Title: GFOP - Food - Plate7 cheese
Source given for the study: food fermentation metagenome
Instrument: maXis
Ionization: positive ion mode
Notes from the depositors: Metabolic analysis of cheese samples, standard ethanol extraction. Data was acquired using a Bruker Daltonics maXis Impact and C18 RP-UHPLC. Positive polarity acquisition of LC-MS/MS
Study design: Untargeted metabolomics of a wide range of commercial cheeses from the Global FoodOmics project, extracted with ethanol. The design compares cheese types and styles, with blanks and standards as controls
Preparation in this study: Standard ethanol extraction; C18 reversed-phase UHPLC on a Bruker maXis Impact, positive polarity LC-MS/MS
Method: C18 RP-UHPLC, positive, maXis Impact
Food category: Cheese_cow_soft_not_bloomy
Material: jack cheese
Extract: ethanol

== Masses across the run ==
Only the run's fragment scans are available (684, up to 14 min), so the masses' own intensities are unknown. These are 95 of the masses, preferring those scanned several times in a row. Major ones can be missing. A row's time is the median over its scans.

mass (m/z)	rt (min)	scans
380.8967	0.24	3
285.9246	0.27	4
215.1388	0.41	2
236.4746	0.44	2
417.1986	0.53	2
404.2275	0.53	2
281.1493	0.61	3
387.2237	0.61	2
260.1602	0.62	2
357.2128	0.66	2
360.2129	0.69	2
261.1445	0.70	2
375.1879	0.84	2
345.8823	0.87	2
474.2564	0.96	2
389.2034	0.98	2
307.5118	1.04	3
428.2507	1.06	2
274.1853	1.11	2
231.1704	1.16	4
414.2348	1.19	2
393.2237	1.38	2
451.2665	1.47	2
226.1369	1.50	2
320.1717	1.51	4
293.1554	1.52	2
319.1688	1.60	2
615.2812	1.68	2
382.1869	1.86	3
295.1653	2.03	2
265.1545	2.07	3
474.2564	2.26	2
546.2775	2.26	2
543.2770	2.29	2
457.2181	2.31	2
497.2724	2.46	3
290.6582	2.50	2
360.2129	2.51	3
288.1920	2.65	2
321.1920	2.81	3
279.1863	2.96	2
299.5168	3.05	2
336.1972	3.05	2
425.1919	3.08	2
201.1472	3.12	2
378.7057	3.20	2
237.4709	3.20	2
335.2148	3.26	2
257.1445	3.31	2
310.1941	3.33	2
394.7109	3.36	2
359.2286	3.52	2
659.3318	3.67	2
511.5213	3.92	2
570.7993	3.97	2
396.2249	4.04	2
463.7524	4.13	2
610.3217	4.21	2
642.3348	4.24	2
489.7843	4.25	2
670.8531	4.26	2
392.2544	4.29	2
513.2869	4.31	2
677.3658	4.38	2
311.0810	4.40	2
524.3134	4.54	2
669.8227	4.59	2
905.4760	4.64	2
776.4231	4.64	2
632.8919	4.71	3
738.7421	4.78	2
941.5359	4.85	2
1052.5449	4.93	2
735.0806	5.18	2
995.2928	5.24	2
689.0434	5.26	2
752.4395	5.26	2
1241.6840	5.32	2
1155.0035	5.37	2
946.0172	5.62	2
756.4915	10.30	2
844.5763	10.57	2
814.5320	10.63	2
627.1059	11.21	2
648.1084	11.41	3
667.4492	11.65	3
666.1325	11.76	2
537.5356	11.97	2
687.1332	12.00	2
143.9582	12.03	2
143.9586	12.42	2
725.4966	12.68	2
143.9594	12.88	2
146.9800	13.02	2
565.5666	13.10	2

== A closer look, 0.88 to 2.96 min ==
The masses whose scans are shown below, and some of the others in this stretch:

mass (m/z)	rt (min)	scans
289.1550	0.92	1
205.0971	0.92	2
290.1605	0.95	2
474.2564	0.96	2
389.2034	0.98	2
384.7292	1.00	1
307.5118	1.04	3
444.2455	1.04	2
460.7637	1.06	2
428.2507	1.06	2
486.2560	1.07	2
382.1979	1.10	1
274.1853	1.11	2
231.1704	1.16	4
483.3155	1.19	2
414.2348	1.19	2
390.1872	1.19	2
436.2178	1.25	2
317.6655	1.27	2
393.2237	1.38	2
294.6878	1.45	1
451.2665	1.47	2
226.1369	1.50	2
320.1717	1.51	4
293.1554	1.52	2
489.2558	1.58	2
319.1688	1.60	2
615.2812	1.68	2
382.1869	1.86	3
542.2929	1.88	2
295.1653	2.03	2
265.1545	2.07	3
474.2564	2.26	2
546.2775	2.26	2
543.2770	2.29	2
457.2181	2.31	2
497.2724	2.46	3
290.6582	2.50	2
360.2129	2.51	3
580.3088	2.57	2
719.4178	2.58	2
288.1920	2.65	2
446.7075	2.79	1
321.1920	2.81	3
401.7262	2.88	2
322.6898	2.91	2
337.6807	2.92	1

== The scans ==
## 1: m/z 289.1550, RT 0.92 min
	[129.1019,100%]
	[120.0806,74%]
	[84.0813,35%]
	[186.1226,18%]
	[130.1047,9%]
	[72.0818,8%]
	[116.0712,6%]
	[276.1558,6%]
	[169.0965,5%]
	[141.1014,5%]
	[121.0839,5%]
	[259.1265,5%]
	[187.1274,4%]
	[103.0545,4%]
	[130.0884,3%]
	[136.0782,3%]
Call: Best ion formula, uncertain: C16H21N2O3+. This spectrum alone may not be enough to confirm it.
Fragment ions: 169.0965 C8H13N2O2+; 141.1014 C7H13N2O+; 120.0806 C8H10N+; 116.0712 C5H10NO2+; 84.0813 C5H10N+

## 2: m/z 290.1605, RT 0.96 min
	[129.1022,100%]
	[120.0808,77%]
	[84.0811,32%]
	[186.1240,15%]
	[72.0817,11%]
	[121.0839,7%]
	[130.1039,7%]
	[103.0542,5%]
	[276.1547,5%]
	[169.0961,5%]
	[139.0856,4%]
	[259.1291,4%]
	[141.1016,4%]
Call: Low-mass fragments fit 84.0811 C5H10N+. Commonly read as 84.0811 (lysine or pipecolate immonium), though other structures fit.

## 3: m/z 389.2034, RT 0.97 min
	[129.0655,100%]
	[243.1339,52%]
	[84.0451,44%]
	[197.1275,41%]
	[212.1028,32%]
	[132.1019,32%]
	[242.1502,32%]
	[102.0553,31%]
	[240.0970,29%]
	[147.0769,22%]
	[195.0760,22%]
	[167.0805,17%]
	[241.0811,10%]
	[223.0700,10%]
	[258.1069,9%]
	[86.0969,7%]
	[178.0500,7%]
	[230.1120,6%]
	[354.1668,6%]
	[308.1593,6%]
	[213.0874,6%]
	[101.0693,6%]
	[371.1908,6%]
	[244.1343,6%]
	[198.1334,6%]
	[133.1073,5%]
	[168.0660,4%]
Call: Tentatively Glu-Gln-Leu, CC(C)CC(NC(=O)C(CCC(N)=O)NC(=O)C(N)CCC(=O)O)C(=O)O or a related isomer (C16H28N4O7, [M+H]+). Likely class: Carboxylic acids and derivatives.
Fragment ions: 354.1668 C16H24N3O6+ loss of H2O + NH3; 243.1339 C11H19N2O4+; 242.1502 C11H20N3O3+; 241.0811 C10H13N2O5+; 240.0970 C10H14N3O4+; 213.0874 C9H13N2O4+; 212.1028 C9H14N3O3+; 197.1275 C10H17N2O2+; 195.0760 C9H11N2O3+; 178.0500 C9H8NO3+; 167.0805 C8H11N2O2+; 147.0769 C5H11N2O3+; 132.1019 C6H14NO2+; 129.0655 C5H9N2O2+; 102.0553 C4H8NO2+; 86.0969 C5H12N+; 84.0451 C4H6NO+
Structure candidates for C16H28N4O7 [M+H]+, most likely first: Glu-Gln-Leu, CC(C)CC(NC(=O)C(CCC(N)=O)NC(=O)C(N)CCC(=O)O)C(=O)O: 0.24; Glu-Gln-Ile, CCC(C)C(NC(=O)C(CCC(N)=O)NC(=O)C(N)CCC(=O)O)C(=O)O: 0.06; Gln-Glu-Leu, CC(C)CC(NC(=O)C(CCC(=O)O)NC(=O)C(N)CCC(N)=O)C(=O)O: 0.03; something else: 0.67

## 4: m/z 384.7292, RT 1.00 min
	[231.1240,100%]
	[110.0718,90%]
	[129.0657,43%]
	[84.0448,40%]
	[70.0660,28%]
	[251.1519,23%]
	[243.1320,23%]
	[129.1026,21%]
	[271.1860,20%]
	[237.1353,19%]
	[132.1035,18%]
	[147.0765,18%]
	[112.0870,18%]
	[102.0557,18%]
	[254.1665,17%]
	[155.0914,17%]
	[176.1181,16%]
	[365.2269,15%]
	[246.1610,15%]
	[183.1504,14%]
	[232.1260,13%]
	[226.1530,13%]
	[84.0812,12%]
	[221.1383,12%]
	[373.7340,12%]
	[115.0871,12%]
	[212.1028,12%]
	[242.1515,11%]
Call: Low-mass fragments fit 147.0765 C5H11N2O3+, 129.0657 C5H9N2O2+, 112.0870 C5H10N3+, 84.0812 C5H10N+, 84.0448 C4H6NO+. Commonly read as 84.0448 (glutamate or glutamine fragment), though other structures fit.

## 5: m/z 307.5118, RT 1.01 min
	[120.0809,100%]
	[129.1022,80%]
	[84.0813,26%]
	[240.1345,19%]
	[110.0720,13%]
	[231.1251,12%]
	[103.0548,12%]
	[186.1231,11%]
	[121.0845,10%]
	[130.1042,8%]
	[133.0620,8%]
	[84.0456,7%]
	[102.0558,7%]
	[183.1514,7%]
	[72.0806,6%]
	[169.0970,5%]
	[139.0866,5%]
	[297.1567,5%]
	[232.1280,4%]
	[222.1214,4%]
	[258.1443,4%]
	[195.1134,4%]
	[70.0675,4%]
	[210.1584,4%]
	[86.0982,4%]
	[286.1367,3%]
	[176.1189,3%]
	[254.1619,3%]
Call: Low-mass fragments fit 72.0806 C4H10N+.

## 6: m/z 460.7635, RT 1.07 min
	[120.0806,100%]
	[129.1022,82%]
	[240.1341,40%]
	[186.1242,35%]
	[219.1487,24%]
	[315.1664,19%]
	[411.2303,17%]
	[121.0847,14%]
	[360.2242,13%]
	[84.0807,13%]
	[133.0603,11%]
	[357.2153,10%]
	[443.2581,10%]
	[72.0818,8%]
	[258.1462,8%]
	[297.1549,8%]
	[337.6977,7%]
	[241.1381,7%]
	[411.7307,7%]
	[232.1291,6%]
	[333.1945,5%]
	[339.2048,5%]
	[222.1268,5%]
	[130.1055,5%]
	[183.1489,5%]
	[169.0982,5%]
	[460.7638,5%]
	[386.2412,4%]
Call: Low-mass fragments fit 120.0806 C8H10N+, 84.0807 C5H10N+. Commonly read as 120.0806 (phenylalanine immonium), though other structures fit.

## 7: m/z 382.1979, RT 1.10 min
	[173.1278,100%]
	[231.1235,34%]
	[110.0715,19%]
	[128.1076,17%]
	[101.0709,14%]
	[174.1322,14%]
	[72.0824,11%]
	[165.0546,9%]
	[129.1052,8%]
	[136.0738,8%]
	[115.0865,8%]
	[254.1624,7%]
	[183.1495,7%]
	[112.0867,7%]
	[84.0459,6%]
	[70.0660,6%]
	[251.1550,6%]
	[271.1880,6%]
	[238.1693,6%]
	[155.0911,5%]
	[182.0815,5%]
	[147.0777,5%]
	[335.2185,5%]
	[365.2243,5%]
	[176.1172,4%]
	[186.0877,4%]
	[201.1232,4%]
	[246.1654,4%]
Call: Low-mass fragments fit 115.0865 C5H11N2O+, 112.0867 C5H10N3+, 110.0715 C5H8N3+, 101.0709 C4H9N2O+. Commonly read as 110.0715 (histidine immonium), though other structures fit.

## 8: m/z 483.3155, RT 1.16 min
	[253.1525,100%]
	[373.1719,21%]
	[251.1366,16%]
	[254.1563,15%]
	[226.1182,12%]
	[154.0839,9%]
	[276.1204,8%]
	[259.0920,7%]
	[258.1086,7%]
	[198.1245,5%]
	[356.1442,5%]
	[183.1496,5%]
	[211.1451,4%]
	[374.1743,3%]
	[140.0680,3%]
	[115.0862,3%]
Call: Best ion formula, uncertain: C22H44N4NaO6+. This ion alone may not settle the call.
Fragment ions: 259.0920 C10H15N2O6+; 258.1086 C10H16N3O5+; 253.1525 C11H22N2NaO3+; 251.1366 C11H20N2NaO3+; 226.1182 C10H16N3O3+; 183.1496 C10H19N2O+; 154.0839 C6H13NNaO2+

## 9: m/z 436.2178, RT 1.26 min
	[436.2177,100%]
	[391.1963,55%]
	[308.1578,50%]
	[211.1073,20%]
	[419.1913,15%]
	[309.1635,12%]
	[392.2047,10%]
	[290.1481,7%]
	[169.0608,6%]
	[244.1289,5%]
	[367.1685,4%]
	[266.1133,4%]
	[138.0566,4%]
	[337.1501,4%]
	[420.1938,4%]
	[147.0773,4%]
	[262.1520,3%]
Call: Likely formula C18H31N5O6 ([M+Na]+, ion C18H31N5NaO6+).

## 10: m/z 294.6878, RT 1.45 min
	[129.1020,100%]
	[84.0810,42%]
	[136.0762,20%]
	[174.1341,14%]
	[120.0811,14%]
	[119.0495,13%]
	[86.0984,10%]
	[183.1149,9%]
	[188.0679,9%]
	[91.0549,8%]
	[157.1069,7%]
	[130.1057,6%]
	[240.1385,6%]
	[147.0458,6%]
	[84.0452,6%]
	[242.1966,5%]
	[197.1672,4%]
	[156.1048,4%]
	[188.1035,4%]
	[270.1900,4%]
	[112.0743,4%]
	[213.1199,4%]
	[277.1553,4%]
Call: Low-mass fragments fit 84.0810 C5H10N+. Commonly read as 84.0810 (lysine or pipecolate immonium), though other structures fit.

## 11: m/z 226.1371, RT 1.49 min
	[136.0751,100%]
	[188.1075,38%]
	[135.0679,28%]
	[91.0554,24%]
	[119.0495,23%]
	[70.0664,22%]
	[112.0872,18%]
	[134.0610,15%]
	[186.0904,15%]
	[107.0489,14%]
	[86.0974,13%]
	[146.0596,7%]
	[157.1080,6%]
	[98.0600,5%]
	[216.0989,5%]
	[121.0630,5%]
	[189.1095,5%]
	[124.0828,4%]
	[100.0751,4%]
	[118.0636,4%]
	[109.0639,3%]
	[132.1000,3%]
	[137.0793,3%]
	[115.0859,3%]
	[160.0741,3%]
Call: Low-mass fragments fit 157.1080 C6H13N4O+, 112.0872 C5H10N3+.

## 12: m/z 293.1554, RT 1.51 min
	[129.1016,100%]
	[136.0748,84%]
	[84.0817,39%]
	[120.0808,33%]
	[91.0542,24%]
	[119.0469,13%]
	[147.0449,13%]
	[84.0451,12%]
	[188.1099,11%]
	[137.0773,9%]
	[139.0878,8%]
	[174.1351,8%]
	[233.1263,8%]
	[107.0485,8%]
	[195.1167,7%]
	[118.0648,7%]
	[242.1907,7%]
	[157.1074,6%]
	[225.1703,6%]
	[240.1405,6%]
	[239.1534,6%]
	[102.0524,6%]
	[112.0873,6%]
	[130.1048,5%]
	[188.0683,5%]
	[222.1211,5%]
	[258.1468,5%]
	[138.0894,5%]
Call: Low-mass fragments fit 174.1351 C6H16N5O+, 112.0873 C5H10N3+, 91.0542 C7H7+. Commonly read as 91.0542 (benzyl or tropylium), though other structures fit.

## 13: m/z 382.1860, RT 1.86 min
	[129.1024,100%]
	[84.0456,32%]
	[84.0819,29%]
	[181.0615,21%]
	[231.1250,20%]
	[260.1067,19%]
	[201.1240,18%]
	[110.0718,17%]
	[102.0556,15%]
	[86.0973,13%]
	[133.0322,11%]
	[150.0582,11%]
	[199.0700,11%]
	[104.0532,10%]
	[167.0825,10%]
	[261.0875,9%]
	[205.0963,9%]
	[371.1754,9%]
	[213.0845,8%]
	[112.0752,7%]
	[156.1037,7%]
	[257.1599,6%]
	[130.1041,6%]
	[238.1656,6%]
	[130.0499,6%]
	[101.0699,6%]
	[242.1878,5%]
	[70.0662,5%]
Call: Low-mass fragments fit 130.0499 C5H8NO3+, 112.0752 C6H10NO+.

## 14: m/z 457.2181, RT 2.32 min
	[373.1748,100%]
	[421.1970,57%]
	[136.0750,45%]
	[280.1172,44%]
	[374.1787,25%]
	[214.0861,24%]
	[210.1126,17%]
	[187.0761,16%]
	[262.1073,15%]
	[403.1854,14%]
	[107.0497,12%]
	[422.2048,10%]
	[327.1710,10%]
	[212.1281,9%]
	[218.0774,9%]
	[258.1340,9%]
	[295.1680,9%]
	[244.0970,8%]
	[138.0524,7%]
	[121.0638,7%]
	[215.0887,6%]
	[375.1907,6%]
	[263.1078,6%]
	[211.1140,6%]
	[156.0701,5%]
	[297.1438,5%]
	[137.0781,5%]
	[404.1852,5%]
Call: Likely formula C21H32N2O9 ([M+H]+, ion C21H33N2O9+). Likely class: Carboxylic acids and derivatives.
Fragment ions: 422.2048 C21H30N2O7+•; 421.1970 C21H29N2O7+ loss of 2 H2O; 403.1854 C21H27N2O6+ loss of 3 H2O; 375.1907 C20H27N2O5+; 373.1748 C20H25N2O5+; 327.1710 C19H23N2O3+; 297.1438 C14H21N2O5+; 280.1172 C14H18NO5+; 262.1073 C14H16NO4+; 258.1340 C12H20NO5+; 244.0970 C14H14NO3+; 214.0861 C13H12NO2+; 212.1281 C11H18NO3+; 210.1126 C11H16NO3+; 187.0761 C12H11O2+; 136.0750 C8H10NO+; 121.0638 C8H9O+; 107.0497 C7H7O+

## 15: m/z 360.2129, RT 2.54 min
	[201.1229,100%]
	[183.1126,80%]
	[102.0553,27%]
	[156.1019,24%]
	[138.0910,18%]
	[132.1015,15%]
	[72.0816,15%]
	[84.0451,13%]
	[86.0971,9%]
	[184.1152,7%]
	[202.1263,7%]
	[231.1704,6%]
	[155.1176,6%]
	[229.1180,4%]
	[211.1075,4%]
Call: Tentatively Glu-Val-Leu, CC(C)CC(NC(=O)C(NC(=O)C(N)CCC(=O)O)C(C)C)C(=O)O or a related isomer (C16H29N3O6, [M+H]+).
Fragment ions: 231.1704 C11H23N2O3+; 201.1229 C9H17N2O3+; 183.1126 C9H15N2O2+; 156.1019 C8H14NO2+; 155.1176 C8H15N2O+; 138.0910 C8H12NO+; 132.1015 C6H14NO2+; 102.0553 C4H8NO2+; 86.0971 C5H12N+; 84.0451 C4H6NO+; 72.0816 C4H10N+
Structure candidates for C16H29N3O6 [M+H]+, most likely first: Glu-Val-Leu, CC(C)CC(NC(=O)C(NC(=O)C(N)CCC(=O)O)C(C)C)C(=O)O: 0.32; Glu-Val-Ile, CCC(C)C(NC(=O)C(NC(=O)C(N)CCC(=O)O)C(C)C)C(=O)O: 0.11; something else: 0.57

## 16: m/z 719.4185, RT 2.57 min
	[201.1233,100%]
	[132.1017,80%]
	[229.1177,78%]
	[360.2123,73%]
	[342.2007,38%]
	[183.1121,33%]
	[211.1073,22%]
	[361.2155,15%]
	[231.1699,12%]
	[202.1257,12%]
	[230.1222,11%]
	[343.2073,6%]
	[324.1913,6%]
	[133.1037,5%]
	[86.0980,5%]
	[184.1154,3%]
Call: Appears at about the same time as scan 15, and together they fit one molecule, C16H29N3O6, as [M+H]+ there and [2M+H]+ here. So this ion is probably C32H59N6O12+.
Fragment ions: 360.2123 C16H30N3O6+; 343.2073 C13H31N2O8+; 342.2007 C14H26N6O4+•; 324.1913 C16H26N3O4+; 231.1699 C11H23N2O3+; 229.1177 C10H17N2O4+; 211.1073 C10H15N2O3+; 201.1233 C9H17N2O3+; 183.1121 C9H15N2O2+; 132.1017 C6H14NO2+

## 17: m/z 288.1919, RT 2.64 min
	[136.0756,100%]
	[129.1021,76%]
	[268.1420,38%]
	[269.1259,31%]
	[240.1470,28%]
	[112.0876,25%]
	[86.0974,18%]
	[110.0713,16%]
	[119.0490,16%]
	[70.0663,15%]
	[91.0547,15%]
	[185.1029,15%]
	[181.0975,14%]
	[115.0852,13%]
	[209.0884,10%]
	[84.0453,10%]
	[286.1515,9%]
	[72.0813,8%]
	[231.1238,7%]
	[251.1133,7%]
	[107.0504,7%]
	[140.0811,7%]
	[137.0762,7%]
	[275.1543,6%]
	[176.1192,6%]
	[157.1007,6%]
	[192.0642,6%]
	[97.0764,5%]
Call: Low-mass fragments fit 136.0756 C8H10NO+, 110.0713 C5H8N3+, 97.0764 C5H9N2+. Commonly read as 136.0756 (tyrosine immonium), 110.0713 (histidine immonium), though other structures fit. Tentative formulas, best first: C13H26N3O4+ 0.10.

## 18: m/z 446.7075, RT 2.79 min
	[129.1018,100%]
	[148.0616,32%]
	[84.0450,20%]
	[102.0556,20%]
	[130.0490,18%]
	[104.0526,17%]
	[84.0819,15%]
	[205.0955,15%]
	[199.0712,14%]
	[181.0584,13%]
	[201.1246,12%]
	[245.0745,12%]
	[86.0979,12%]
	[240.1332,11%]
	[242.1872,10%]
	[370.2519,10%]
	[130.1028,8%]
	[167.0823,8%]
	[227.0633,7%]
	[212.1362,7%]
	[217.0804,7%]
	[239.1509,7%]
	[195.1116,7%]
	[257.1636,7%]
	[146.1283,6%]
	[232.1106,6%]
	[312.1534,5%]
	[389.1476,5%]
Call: Low-mass fragments fit 148.0616 C6H6N5+, 146.1283 C6H16N3O+.

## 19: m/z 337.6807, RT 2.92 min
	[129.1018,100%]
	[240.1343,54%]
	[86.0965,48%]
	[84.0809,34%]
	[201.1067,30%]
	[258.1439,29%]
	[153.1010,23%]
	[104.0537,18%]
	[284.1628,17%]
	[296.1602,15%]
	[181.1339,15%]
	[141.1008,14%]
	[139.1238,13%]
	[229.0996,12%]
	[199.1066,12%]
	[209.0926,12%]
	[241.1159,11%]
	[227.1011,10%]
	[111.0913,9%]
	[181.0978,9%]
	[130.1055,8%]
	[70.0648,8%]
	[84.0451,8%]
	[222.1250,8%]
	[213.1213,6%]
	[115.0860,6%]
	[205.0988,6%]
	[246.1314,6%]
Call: Low-mass fragments fit 111.0913 C6H11N2+, 86.0965 C5H12N+, 84.0809 C5H10N+, 70.0648 C4H8N+. Commonly read as 86.0965 (leucine or isoleucine immonium), 84.0809 (lysine or pipecolate immonium), though other structures fit.

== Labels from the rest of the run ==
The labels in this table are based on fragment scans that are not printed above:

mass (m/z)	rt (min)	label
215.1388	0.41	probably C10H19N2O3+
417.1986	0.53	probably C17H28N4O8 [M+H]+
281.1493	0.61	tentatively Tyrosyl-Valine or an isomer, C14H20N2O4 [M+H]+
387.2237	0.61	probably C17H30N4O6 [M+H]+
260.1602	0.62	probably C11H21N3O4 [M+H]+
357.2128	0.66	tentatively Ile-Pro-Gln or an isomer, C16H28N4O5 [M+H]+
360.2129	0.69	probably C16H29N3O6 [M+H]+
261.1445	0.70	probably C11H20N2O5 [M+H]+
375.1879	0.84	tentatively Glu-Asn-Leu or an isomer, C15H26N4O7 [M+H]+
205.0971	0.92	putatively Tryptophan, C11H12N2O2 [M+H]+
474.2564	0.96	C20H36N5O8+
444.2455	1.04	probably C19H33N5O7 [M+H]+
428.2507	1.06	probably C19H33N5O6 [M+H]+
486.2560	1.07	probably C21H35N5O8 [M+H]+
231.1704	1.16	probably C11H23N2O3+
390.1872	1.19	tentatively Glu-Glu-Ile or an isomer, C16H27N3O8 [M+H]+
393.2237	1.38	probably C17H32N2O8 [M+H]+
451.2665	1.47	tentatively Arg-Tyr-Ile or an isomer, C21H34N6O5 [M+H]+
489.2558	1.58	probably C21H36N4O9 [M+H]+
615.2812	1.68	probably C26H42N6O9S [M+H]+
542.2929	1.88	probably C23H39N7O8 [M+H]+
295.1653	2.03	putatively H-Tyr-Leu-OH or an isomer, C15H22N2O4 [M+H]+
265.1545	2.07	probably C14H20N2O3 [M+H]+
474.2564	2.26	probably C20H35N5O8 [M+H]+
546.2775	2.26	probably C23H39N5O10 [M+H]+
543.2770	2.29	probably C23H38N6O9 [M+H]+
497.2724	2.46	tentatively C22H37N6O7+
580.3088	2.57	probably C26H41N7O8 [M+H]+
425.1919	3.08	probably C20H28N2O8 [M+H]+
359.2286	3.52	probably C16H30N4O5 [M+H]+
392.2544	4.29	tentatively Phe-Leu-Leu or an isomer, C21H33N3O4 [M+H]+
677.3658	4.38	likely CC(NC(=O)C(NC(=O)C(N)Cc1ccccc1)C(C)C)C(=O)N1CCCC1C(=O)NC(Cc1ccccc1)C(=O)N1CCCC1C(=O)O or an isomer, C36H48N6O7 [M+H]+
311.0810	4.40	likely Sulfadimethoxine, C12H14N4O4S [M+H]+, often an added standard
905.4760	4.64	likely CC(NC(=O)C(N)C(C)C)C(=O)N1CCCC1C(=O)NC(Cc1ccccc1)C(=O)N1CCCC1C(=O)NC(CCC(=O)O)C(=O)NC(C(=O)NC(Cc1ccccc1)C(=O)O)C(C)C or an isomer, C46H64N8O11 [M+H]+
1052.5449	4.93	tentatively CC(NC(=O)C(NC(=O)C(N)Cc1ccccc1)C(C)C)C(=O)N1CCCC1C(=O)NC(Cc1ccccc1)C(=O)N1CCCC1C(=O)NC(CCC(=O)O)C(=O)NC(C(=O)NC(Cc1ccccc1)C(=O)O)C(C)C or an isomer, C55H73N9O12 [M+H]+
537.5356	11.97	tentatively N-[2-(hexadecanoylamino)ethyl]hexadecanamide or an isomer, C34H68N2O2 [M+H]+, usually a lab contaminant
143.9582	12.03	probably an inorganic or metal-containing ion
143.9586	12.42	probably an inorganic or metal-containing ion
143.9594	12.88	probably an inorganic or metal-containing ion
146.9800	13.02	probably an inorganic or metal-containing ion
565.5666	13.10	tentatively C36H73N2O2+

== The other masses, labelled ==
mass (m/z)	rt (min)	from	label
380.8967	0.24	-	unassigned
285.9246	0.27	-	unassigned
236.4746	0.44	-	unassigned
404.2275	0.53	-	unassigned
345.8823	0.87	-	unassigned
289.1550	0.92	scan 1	tentatively C16H21N2O3+
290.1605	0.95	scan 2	unassigned
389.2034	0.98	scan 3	tentatively Glu-Gln-Leu or an isomer, C16H28N4O7 [M+H]+
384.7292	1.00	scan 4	unassigned
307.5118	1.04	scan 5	unassigned
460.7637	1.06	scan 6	unassigned
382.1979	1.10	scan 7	unassigned
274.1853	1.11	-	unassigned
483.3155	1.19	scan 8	tentatively C22H44N4NaO6+
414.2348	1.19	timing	probably [M+H]+ of the molecule that gives 436.2178 (C18H31N5O6)
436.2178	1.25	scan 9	probably C18H31N5O6 [M+Na]+
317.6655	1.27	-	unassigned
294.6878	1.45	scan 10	unassigned
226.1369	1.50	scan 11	unassigned
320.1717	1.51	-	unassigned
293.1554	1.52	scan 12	unassigned
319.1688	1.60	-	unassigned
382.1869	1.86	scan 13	unassigned
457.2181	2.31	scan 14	probably C21H32N2O9 [M+H]+
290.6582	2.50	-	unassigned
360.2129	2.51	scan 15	tentatively Glu-Val-Leu or an isomer, C16H29N3O6 [M+H]+
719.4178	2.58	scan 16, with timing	probably [2M+H]+ of the molecule that gives 360.2129 (tentatively Glu-Val-Leu or an isomer)
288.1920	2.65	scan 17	unassigned
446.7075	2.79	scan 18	unassigned
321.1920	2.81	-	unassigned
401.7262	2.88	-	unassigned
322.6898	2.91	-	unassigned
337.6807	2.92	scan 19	unassigned
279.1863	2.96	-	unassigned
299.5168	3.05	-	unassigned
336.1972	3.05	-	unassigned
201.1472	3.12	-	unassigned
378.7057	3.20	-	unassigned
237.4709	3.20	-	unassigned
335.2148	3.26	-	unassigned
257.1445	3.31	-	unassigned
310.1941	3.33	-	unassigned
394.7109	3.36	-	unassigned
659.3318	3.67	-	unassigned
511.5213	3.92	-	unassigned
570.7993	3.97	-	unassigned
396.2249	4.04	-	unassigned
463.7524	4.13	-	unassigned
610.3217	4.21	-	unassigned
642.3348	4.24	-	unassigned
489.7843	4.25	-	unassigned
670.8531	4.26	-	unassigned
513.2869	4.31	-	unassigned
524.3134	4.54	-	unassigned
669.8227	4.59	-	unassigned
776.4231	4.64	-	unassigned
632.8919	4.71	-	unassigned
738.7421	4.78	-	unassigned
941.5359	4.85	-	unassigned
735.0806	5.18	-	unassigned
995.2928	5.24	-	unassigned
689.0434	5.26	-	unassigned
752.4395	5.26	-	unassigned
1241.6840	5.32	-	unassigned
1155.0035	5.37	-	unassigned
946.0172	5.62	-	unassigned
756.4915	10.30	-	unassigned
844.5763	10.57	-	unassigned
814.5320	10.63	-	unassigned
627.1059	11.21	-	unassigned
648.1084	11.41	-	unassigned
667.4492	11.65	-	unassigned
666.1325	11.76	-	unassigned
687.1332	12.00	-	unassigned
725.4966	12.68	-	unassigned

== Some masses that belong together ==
- At 1.25 min, 2 masses probably come from one molecule, C18H31N5O6: 436.2178 [M+Na]+ and 414.2348 [M+H]+.
- At 2.51 min, 2 masses probably come from one molecule, tentatively Glu-Val-Leu or an isomer (C16H29N3O6): 360.2129 [M+H]+ and 719.4178 [2M+H]+.